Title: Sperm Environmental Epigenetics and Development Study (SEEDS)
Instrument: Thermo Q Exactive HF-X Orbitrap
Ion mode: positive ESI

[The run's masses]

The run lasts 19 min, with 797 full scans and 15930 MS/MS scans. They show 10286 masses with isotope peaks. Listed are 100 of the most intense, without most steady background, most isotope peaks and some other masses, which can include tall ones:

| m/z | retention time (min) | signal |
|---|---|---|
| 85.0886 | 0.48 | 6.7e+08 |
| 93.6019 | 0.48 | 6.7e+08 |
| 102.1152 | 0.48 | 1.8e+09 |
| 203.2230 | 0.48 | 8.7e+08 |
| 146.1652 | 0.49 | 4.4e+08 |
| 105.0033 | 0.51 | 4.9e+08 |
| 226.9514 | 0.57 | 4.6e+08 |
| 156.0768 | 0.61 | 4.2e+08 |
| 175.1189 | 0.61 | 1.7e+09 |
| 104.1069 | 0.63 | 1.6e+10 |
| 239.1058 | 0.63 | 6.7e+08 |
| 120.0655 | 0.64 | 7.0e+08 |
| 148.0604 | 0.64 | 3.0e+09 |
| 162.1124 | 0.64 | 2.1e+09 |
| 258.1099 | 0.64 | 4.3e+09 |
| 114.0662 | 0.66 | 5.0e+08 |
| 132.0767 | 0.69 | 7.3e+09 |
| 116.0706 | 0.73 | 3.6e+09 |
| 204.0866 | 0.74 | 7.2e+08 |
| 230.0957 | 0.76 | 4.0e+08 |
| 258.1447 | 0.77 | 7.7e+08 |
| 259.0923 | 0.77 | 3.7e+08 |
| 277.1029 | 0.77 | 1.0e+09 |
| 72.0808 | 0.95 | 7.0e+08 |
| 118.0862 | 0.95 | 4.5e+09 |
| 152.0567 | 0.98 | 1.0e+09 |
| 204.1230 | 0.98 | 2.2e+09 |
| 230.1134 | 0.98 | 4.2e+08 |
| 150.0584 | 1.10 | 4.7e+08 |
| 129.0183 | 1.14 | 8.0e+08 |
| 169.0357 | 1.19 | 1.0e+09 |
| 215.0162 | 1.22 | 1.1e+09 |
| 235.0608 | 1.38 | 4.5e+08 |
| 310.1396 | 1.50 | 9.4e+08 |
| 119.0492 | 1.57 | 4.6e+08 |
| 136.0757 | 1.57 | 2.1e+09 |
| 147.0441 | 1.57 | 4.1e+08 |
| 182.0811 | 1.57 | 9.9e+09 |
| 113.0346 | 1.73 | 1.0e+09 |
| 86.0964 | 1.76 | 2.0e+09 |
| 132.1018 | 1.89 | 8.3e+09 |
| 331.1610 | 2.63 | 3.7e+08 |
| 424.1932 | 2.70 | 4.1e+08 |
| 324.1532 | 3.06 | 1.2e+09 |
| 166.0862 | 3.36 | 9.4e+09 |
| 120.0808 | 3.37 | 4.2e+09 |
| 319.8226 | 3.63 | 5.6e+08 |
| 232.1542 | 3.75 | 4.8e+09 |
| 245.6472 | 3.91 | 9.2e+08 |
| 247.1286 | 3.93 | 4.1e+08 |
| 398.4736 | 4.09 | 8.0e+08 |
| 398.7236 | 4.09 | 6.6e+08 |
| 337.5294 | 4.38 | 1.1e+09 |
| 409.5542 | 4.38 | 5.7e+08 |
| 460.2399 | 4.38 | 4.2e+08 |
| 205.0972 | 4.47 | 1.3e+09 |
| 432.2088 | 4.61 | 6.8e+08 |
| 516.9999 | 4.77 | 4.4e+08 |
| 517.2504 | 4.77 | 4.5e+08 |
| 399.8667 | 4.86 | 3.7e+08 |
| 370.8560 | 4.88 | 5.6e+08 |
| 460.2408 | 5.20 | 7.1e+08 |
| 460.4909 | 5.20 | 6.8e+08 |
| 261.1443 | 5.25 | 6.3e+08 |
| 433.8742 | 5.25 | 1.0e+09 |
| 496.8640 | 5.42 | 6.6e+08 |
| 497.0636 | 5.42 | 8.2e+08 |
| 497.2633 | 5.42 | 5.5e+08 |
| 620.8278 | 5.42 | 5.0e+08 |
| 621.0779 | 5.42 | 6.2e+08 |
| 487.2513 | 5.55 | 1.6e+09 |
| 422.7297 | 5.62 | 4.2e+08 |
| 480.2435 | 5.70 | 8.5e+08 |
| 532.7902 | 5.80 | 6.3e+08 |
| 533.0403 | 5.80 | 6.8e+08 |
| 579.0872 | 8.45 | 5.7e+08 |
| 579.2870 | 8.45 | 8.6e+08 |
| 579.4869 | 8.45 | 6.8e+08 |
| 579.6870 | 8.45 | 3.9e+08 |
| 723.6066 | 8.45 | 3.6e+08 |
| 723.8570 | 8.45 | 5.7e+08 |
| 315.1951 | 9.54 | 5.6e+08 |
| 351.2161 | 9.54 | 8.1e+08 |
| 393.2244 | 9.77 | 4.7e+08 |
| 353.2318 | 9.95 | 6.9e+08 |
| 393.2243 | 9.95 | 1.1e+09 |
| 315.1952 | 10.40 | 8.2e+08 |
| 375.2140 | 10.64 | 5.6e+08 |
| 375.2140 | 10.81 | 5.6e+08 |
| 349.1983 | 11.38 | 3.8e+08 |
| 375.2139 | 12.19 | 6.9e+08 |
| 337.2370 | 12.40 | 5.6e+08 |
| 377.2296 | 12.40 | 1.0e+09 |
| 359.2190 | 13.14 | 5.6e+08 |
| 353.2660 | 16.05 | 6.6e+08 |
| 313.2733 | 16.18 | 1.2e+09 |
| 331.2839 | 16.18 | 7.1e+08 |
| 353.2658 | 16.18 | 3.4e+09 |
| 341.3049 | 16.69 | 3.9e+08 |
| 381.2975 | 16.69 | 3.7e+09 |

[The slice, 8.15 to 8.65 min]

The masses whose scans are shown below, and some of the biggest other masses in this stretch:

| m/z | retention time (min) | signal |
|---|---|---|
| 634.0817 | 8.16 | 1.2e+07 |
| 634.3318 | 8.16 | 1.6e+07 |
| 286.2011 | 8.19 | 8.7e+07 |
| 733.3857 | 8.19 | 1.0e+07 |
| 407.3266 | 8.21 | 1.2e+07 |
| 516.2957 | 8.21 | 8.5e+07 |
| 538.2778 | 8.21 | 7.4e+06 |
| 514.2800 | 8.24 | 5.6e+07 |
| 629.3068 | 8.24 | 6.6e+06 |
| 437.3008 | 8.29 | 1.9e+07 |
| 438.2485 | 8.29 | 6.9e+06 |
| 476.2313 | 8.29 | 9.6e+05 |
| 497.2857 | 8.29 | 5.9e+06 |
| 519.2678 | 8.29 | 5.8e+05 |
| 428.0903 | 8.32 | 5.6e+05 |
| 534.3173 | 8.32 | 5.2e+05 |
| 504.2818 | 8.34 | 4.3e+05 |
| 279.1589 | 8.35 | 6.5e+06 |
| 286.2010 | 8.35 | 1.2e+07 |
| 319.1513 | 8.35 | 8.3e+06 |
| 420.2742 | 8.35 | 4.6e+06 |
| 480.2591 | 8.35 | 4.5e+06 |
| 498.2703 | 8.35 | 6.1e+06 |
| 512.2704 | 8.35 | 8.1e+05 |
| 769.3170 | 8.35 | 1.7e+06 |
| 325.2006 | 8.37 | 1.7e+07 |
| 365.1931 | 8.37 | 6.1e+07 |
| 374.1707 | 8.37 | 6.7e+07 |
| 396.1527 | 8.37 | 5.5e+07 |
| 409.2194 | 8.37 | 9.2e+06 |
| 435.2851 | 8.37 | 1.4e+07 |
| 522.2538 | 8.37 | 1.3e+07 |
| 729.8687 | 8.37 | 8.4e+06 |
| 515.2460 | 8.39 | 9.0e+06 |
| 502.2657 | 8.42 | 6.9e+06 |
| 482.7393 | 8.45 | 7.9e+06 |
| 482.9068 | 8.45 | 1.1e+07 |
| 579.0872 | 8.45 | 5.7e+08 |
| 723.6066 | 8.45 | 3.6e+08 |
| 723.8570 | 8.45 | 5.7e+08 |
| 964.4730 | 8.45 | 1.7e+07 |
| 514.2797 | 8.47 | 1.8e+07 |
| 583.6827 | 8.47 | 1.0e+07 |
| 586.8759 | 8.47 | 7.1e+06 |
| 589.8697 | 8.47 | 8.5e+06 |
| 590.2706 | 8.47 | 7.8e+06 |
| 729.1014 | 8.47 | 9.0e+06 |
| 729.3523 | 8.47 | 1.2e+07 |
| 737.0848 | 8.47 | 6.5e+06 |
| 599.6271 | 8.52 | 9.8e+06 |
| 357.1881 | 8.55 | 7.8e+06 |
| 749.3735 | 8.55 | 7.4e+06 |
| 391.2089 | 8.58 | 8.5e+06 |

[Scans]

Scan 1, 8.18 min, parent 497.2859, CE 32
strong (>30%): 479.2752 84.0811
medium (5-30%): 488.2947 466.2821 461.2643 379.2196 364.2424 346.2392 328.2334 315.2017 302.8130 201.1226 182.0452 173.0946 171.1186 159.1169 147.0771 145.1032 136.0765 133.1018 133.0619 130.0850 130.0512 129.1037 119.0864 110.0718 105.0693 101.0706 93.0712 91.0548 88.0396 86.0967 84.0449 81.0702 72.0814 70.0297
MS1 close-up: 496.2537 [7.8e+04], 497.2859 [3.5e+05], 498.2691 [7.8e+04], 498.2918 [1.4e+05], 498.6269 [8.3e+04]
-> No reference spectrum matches. No formula scored well. Losses from the precursor: H2O to 479.2752, 2 H2O to 461.2643. By mass alone: 159.1169 C12H15+, 133.1018 C10H13+, 105.0693 C8H9+, 101.0706 C4H9N2O+, 91.0548 C7H7+, 88.0396 C3H6NO2+, 86.0967 C5H12N+, 84.0811 C5H10N+, 84.0449 C4H6NO+, 81.0702 C6H9+, 72.0814 C4H10N+.

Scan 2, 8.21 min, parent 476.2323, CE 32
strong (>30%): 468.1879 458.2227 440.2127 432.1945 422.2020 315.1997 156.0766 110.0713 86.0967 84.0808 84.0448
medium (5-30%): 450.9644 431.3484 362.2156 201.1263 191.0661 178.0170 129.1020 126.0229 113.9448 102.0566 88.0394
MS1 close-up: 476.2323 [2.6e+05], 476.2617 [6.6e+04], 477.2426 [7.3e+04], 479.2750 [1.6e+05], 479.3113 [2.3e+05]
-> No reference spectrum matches. Candidate ion formulas, none certain: C23H34N5O4S+, score 0.10. Losses from the precursor: H2O to 458.2227, 2 H2O to 440.2127, 3 H2O to 422.2020. By mass alone: 156.0766 C6H10N3O2+, 129.1020 C6H13N2O+, 110.0713 C5H8N3+, 88.0394 C3H6NO2+, 86.0967 C5H12N+, 84.0808 C5H10N+, 84.0448 C4H6NO+.

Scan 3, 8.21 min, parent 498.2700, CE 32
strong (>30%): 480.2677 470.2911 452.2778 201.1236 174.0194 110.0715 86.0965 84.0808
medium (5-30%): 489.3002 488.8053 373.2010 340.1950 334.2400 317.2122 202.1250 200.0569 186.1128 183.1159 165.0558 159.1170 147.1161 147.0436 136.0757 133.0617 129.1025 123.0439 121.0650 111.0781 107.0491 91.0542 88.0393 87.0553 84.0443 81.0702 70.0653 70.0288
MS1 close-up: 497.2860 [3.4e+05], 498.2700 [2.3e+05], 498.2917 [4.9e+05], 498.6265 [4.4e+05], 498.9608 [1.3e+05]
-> The ion is C25H40NO9+. A better scan would help confirm this. The spectrum may be mixed.

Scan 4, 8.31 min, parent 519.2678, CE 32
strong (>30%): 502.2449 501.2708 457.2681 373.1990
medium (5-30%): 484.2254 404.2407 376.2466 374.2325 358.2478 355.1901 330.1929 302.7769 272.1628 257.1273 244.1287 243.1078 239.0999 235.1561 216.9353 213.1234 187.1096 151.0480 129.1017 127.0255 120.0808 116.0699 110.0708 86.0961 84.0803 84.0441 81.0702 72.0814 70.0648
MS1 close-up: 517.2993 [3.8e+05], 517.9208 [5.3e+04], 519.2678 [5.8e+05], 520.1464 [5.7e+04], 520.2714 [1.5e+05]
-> The ion is C25H40N2NaO8+. This ion alone may not settle the call.
Peak formulas, by exact mass: m/z 457.2681 C24H38N2NaO5+ (loss of CH2O3); m/z 404.2407 C21H35NNaO5+ (loss of C4H5NO3); m/z 376.2466 C20H35NNaO4+ (loss of C5H5NO4); m/z 374.2325 C22H32NO4+ (loss of C3H8NNaO4); m/z 373.1990 C20H30NaO5+ (loss of C5H10N2O3); m/z 355.1901 C22H27O4+; m/z 330.1929 C19H26N2O3+•; m/z 272.1628 C15H23NNaO2+; m/z 243.1078 C8H19O8+; m/z 239.0999 C9H16N2NaO4+; m/z 213.1234 C10H17N2O3+; m/z 187.1096 C11H16NaO+; m/z 151.0480 C5H8N2NaO2+; m/z 129.1017 C6H13N2O+; m/z 120.0808 C8H10N+; m/z 116.0699 C5H10NO2+; m/z 86.0961 C5H12N+; m/z 84.0803 C5H10N+; m/z 84.0441 C4H6NO+; m/z 81.0702 C6H9+; m/z 72.0814 C4H10N+; m/z 70.0648 C4H8N+

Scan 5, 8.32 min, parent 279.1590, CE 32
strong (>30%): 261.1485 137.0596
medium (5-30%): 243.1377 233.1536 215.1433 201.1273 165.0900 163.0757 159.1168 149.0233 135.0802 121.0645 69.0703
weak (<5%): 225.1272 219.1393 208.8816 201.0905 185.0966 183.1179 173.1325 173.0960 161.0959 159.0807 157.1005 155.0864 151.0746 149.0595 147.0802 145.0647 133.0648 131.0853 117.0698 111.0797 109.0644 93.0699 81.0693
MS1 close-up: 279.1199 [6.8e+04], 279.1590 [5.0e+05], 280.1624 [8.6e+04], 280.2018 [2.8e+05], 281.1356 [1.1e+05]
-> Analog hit: 9a-hydroxy-3,4a,5-trimethyl-5,6,7,8,8a,9-hexahydro-4H-benzo[f][1]benzofuran-2-one | CC1=C2CC3(C)C(C)CCCC3CC2(O)OC1=O | [M+H]+ | delta +27.9949 | +CO. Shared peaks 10, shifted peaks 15. Ion C16H23O4+, neutral C16H22O4. The formula is firmer than the structure.
Peak formulas, by exact mass: m/z 261.1485 C16H21O3+ (loss of H2O); m/z 243.1377 C16H19O2+ (loss of 2 H2O); m/z 233.1536 C15H21O2+ (loss of CH2O2); m/z 225.1272 C16H17O+ (loss of 3 H2O); m/z 215.1433 C15H19O+ (loss of CH2O2 + H2O); m/z 201.0905 C13H13O2+; m/z 185.0966 C13H13O+; m/z 173.0960 C12H13O+ (loss of C4H10O3); m/z 163.0757 C10H11O2+ (loss of C6H12O2); m/z 161.0959 C11H13O+ (loss of C5H10O3); m/z 159.1168 C12H15+ (loss of C4H8O4); m/z 159.0807 C11H11O+ (loss of C5H12O3); m/z 157.1005 C12H13+ (loss of C4H10O4); m/z 151.0746 C9H11O2+ (loss of C7H12O2); m/z 149.0595 C9H9O2+ (loss of C7H14O2); m/z 147.0802 C10H11O+ (loss of C6H12O3); m/z 145.0647 C10H9O+ (loss of C6H14O3); m/z 137.0596 C8H9O2+ (loss of C8H14O2); m/z 135.0802 C9H11O+ (loss of C7H12O3); m/z 133.0648 C9H9O+ (loss of C7H14O3); m/z 131.0853 C10H11+ (loss of C6H12O4); m/z 121.0645 C8H9O+ (loss of C8H14O3); m/z 117.0698 C9H9+ (loss of C7H14O4); m/z 111.0797 C7H11O+ (loss of C9H12O3); m/z 109.0644 C7H9O+ (loss of C9H14O3); m/z 93.0699 C7H9+ (loss of C9H14O4); m/z 81.0693 C6H9+ (loss of C10H14O4); m/z 69.0703 C5H9+

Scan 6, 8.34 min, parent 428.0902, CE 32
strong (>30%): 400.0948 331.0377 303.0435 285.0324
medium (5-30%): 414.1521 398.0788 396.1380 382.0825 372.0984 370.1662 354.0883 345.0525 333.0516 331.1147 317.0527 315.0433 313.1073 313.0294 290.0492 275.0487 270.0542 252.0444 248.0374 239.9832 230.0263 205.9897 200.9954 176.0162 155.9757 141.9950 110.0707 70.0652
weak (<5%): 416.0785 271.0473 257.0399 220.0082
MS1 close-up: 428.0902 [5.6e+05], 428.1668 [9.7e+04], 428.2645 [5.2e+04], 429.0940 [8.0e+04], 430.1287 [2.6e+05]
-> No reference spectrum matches. No formula scored well. Losses from the precursor: CO to 400.0948. By mass alone: 70.0652 C4H8N+.

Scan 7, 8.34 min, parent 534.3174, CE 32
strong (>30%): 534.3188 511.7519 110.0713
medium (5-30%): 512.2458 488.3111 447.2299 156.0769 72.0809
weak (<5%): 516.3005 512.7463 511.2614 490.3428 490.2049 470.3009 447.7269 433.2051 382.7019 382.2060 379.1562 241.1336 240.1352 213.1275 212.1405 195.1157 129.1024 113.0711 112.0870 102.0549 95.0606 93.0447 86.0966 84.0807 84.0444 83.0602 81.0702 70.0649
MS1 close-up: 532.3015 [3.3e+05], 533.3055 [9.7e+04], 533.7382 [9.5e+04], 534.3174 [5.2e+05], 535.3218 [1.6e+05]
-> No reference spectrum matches. No formula scored well. Losses from the precursor: CH2O2 to 488.3111. By mass alone: 156.0769 C6H10N3O2+, 113.0711 C5H9N2O+, 112.0870 C5H10N3+, 110.0713 C5H8N3+, 95.0606 C5H7N2+, 86.0966 C5H12N+, 83.0602 C4H7N2+, 72.0809 C4H10N+, 70.0649 C4H8N+.

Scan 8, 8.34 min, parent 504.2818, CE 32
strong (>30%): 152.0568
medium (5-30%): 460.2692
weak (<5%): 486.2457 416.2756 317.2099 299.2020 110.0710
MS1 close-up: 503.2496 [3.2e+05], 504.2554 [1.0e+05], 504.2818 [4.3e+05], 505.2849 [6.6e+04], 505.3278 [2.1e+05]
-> C25H38N5O6+; most likely C25H37N5O6 as [M+H]+. No structure assigned. Likely class: Fatty Acyls.
Possible structures for C25H37N5O6 [M+H]+ (probability): O=C(CCCCCCC1C(=O)CC(O)C1C=CC(O)CCCCCO)Nc1nc2[nH]cnc2c(=O)[nH]1 (in silico) 14%; not listed 86%
Peak formulas, by exact mass: m/z 152.0568 C5H6N5O+

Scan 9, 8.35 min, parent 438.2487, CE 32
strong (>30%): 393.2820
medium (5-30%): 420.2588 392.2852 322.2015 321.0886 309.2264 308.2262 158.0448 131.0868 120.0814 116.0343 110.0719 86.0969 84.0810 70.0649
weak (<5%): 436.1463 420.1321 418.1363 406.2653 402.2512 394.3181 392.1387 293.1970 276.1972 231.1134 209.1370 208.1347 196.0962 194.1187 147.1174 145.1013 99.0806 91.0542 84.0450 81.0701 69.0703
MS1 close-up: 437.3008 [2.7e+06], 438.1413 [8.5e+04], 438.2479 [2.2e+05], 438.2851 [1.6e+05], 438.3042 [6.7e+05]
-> Best ion formula, uncertain: C23H36NO7+. A better scan would help confirm this. The spectrum may be mixed.

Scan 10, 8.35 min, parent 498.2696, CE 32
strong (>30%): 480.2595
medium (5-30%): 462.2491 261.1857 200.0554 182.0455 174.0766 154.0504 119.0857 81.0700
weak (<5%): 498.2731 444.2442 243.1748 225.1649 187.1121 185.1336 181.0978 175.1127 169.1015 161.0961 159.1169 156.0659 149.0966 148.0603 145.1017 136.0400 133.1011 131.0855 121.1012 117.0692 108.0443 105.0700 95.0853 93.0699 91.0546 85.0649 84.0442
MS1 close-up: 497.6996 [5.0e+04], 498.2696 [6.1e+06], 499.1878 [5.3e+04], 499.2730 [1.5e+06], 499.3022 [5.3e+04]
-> The ion is C25H40NO9+.
Peak formulas, by exact mass: m/z 498.2731 precursor; m/z 480.2595 C25H38NO8+ (loss of H2O); m/z 462.2491 C25H36NO7+ (loss of 2 H2O); m/z 261.1857 C17H25O2+; m/z 200.0554 C8H10NO5+; m/z 185.1336 C14H17+; m/z 182.0455 C8H8NO4+; m/z 174.0766 C7H12NO4+; m/z 159.1169 C12H15+; m/z 154.0504 C7H8NO3+; m/z 148.0603 C5H10NO4+; m/z 145.1017 C11H13+; m/z 131.0855 C10H11+; m/z 119.0857 C9H11+; m/z 84.0442 C4H6NO+; m/z 81.0700 C6H9+

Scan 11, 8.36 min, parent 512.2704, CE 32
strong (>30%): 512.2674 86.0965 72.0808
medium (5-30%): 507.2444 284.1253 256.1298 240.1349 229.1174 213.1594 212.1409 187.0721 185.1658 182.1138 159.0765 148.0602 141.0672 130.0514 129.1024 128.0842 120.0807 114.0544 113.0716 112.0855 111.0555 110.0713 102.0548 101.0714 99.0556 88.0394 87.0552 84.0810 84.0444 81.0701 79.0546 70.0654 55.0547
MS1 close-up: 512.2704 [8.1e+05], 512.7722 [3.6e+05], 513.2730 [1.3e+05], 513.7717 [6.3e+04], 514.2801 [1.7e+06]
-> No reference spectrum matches. No formula scored well. By mass alone: 159.0765 C6H11N2O3+, 129.1024 C6H13N2O+, 120.0807 C8H10N+, 113.0716 C5H9N2O+, 111.0555 C5H7N2O+, 110.0713 C5H8N3+, 102.0548 C4H8NO2+, 101.0714 C4H9N2O+, 99.0556 C4H7N2O+, 88.0394 C3H6NO2+, 87.0552 C3H7N2O+, 86.0965 C5H12N+, 84.0810 C5H10N+, 84.0444 C4H6NO+, 81.0701 C6H9+, 79.0546 C6H7+, 72.0808 C4H10N+, 70.0654 C4H8N+, 55.0547 C4H7+.

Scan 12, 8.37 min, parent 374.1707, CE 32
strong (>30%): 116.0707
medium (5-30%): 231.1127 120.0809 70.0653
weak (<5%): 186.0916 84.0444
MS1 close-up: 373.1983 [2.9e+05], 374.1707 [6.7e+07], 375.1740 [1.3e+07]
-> [M+H]+ of C19H23N3O5; a weak lead is O=C1CCC(C(=O)NC(Cc2ccccc2)C(=O)N2CCCC2C(=O)O)N1 or something close to it.
Peak formulas, by exact mass: m/z 231.1127 C13H15N2O2+ (loss of C6H9NO3); m/z 120.0809 C8H10N+; m/z 116.0707 C5H10NO2+; m/z 70.0653 C4H8N+

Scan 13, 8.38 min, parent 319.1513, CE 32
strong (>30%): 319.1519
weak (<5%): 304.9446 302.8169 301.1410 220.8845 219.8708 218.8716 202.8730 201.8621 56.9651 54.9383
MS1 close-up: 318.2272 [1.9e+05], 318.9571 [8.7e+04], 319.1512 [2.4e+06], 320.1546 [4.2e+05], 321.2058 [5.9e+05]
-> Best ion formula, uncertain: C16H24NaO5+. A better scan would help confirm this.

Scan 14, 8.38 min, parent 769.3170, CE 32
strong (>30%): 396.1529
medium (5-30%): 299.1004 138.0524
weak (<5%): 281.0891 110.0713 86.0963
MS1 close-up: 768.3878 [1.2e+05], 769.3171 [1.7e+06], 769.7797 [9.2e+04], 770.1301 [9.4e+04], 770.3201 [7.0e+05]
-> Appears at about the same time as scan 12, and the two masses fit one molecule, C19H23N3O5, as [M+H]+ there and [2M+Na]+ here. That would make the ion C38H46N6NaO10+.
Peak formulas, by exact mass: m/z 299.1004 C14H16N2NaO4+; m/z 138.0524 C5H9NNaO2+; m/z 110.0713 C5H8N3+

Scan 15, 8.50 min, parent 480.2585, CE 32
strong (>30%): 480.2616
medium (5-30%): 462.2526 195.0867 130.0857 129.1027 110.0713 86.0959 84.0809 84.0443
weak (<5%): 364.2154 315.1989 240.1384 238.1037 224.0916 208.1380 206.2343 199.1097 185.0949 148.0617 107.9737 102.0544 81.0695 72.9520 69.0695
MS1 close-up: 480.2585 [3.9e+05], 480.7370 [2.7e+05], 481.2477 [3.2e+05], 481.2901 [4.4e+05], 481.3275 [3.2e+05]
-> Comes out with scan 10, whose fragments include this mass, so it may be a piece formed before the scan. Going by this scan only: Best ion formula, uncertain: C25H38NO8+. A better scan would help confirm this. The spectrum may be mixed.

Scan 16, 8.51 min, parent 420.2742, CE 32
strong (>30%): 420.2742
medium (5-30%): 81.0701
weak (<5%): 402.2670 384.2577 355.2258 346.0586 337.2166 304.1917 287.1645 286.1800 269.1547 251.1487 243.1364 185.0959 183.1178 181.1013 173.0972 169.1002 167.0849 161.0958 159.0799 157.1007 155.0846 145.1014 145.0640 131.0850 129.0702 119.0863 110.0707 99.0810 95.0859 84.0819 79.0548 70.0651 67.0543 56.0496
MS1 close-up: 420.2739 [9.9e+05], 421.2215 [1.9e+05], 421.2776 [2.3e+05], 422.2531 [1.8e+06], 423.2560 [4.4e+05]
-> The ion is C24H38NO5+.
Peak formulas, by exact mass: m/z 420.2742 precursor; m/z 355.2258 C23H31O3+; m/z 337.2166 C23H29O2+; m/z 304.1917 C18H26NO3+ (loss of C6H12O2); m/z 287.1645 C18H23O3+ (loss of C6H15NO2); m/z 286.1800 C18H24NO2+ (loss of C6H14O3); m/z 185.0959 C13H13O+; m/z 183.1178 C14H15+; m/z 181.1013 C14H13+; m/z 173.0972 C12H13O+; m/z 167.0849 C13H11+; m/z 161.0958 C11H13O+; m/z 159.0799 C11H11O+; m/z 157.1007 C12H13+; m/z 145.1014 C11H13+; m/z 145.0640 C10H9O+; m/z 131.0850 C10H11+; m/z 129.0702 C10H9+; m/z 119.0863 C9H11+; m/z 99.0810 C6H11O+; m/z 95.0859 C7H11+; m/z 81.0701 C6H9+; m/z 79.0548 C6H7+; m/z 70.0651 C4H8N+; m/z 67.0543 C5H7+; m/z 56.0496 C3H6N+

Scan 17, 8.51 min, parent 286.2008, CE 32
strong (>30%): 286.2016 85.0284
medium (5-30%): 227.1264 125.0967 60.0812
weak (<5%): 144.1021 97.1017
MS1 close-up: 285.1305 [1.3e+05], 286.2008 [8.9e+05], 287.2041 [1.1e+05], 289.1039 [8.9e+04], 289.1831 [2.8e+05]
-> The ion is C15H28NO4+. Likely class: Fatty Acyls.
Peak formulas, by exact mass: m/z 286.2016 precursor; m/z 125.0967 C8H13O+ (loss of C7H15NO3); m/z 85.0284 C4H5O2+; m/z 60.0812 C3H10N+

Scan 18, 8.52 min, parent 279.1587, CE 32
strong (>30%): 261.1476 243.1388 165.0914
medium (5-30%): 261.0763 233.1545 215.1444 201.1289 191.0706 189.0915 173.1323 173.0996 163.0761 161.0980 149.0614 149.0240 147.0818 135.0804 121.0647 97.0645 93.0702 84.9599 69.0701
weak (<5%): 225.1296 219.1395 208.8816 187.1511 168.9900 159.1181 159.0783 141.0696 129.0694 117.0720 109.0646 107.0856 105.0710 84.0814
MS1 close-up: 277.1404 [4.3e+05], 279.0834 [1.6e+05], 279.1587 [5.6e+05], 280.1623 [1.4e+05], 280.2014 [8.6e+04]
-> C16H23O4+; most likely C16H22O4 as [M+H]+. No structure assigned.
Possible structures for C16H22O4 [M+H]+ (probability): 7-oxobrefeldin A, CC1CCCC=CC2CC(=O)CC2C(O)C=CC(=O)O1 5%; CC1=C(C)C(=O)C(CCCCCCC(=O)O)=C(C)C1=O 5%; not listed 90%
Peak formulas, by exact mass: m/z 243.1388 C16H19O2+ (loss of 2 H2O); m/z 233.1545 C15H21O2+ (loss of CH2O2); m/z 191.0706 C11H11O3+ (loss of C5H12O); m/z 189.0915 C12H13O2+ (loss of C4H10O2); m/z 173.1323 C13H17+ (loss of C3H6O4); m/z 165.0914 C10H13O2+ (loss of C6H10O2); m/z 163.0761 C10H11O2+ (loss of C6H12O2); m/z 149.0240 C8H5O3+ (loss of C8H18O); m/z 135.0804 C9H11O+ (loss of C7H12O3); m/z 121.0647 C8H9O+ (loss of C8H14O3); m/z 97.0645 C6H9O+ (loss of C10H14O3); m/z 93.0702 C7H9+ (loss of C9H14O4); m/z 69.0701 C5H9+

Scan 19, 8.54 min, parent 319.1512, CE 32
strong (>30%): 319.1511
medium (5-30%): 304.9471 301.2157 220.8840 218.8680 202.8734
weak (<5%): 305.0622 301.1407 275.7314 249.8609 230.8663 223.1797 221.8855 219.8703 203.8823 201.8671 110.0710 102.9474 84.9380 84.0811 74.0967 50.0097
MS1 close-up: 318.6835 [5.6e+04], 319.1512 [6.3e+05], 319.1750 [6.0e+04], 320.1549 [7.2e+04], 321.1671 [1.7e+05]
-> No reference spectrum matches. No formula scored well. Losses from the precursor: H2O to 301.1407. By mass alone: 110.0710 C5H8N3+, 84.0811 C5H10N+, 74.0967 C4H12N+.

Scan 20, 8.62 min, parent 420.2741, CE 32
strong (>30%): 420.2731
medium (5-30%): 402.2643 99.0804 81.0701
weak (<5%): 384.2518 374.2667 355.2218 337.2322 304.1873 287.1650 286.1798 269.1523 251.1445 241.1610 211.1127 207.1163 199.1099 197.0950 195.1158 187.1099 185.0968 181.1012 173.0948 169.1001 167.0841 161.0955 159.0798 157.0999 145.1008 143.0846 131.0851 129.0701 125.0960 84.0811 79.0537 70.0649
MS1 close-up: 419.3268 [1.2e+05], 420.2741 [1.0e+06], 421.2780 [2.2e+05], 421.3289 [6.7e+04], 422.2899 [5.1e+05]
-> The ion is C24H38NO5+.
Peak formulas, by exact mass: m/z 420.2731 precursor; m/z 402.2643 C24H36NO4+ (loss of H2O); m/z 287.1650 C18H23O3+ (loss of C6H15NO2); m/z 286.1798 C18H24NO2+ (loss of C6H14O3); m/z 211.1127 C15H15O+; m/z 207.1163 C16H15+; m/z 185.0968 C13H13O+; m/z 181.1012 C14H13+; m/z 161.0955 C11H13O+; m/z 159.0798 C11H11O+; m/z 145.1008 C11H13+; m/z 131.0851 C10H11+; m/z 129.0701 C10H9+; m/z 125.0960 C8H13O+; m/z 99.0804 C6H11O+; m/z 84.0811 C5H10N+; m/z 81.0701 C6H9+; m/z 79.0537 C6H7+; m/z 70.0649 C4H8N+

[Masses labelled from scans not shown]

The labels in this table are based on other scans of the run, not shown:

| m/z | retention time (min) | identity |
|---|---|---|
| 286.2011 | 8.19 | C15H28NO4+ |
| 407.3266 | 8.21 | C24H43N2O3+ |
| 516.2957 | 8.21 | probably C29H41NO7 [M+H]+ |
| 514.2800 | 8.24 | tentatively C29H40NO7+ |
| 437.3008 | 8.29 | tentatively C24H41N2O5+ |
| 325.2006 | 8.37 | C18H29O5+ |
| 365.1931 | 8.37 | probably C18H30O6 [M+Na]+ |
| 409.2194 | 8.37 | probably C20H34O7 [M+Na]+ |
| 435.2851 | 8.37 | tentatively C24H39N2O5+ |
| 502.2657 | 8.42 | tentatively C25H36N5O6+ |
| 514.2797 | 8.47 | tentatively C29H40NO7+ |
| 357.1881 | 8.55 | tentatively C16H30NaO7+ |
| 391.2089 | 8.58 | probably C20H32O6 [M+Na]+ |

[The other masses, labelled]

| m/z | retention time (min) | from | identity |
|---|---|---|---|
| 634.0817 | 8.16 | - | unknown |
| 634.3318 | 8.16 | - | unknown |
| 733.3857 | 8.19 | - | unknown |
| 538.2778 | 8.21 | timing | probably [M+Na]+ of the molecule that gives 516.2957 (C29H41NO7) |
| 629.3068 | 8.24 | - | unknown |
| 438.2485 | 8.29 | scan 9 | tentatively C23H36NO7+ (the spectrum may be mixed) |
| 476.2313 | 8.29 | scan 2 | unknown |
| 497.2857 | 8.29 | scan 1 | unknown |
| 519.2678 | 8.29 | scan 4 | probably C25H40N2NaO8+ |
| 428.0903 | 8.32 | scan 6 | unknown |
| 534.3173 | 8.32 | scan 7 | unknown |
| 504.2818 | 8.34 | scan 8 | probably C25H37N5O6 [M+H]+ |
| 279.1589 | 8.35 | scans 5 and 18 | probably C16H22O4 [M+H]+ |
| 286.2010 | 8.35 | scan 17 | C15H28NO4+ |
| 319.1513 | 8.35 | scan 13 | tentatively C16H24NaO5+ |
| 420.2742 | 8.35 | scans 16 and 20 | C24H38NO5+ |
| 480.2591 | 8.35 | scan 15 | tentatively C25H38NO8+ (the spectrum may be mixed) |
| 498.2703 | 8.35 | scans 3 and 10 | probably C25H40NO9+ (the spectrum may be mixed) |
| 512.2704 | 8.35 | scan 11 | unknown |
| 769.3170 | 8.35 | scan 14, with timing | probably [2M+Na]+ of the molecule that gives 374.1707 (C19H23N3O5) |
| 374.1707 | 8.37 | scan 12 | tentatively O=C1CCC(C(=O)NC(Cc2ccccc2)C(=O)N2CCCC2C(=O)O)N1 or an isomer, C19H23N3O5 [M+H]+ |
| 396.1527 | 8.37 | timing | probably [M+Na]+ of the molecule that gives 374.1707 (C19H23N3O5) |
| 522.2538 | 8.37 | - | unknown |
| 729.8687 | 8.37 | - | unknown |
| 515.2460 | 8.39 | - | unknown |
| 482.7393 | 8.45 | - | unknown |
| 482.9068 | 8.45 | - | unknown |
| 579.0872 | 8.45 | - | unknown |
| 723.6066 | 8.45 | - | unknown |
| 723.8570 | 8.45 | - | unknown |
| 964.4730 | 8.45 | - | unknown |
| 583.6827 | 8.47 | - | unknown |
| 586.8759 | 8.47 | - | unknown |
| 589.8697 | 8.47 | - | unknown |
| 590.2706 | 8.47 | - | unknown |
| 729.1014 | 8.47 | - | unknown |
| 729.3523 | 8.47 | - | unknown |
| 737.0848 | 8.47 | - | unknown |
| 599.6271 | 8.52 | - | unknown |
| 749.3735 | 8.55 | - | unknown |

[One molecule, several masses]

- At 8.21 min, 2 masses probably come from one molecule, C29H41NO7: 516.2957 [M+H]+ and 538.2778 [M+Na]+.
- At 8.37 min, 3 masses probably come from one molecule, tentatively O=C1CCC(C(=O)NC(Cc2ccccc2)C(=O)N2CCCC2C(=O)O)N1 or an isomer (C19H23N3O5): 374.1707 [M+H]+, 396.1527 [M+Na]+ and 769.3170 [2M+Na]+.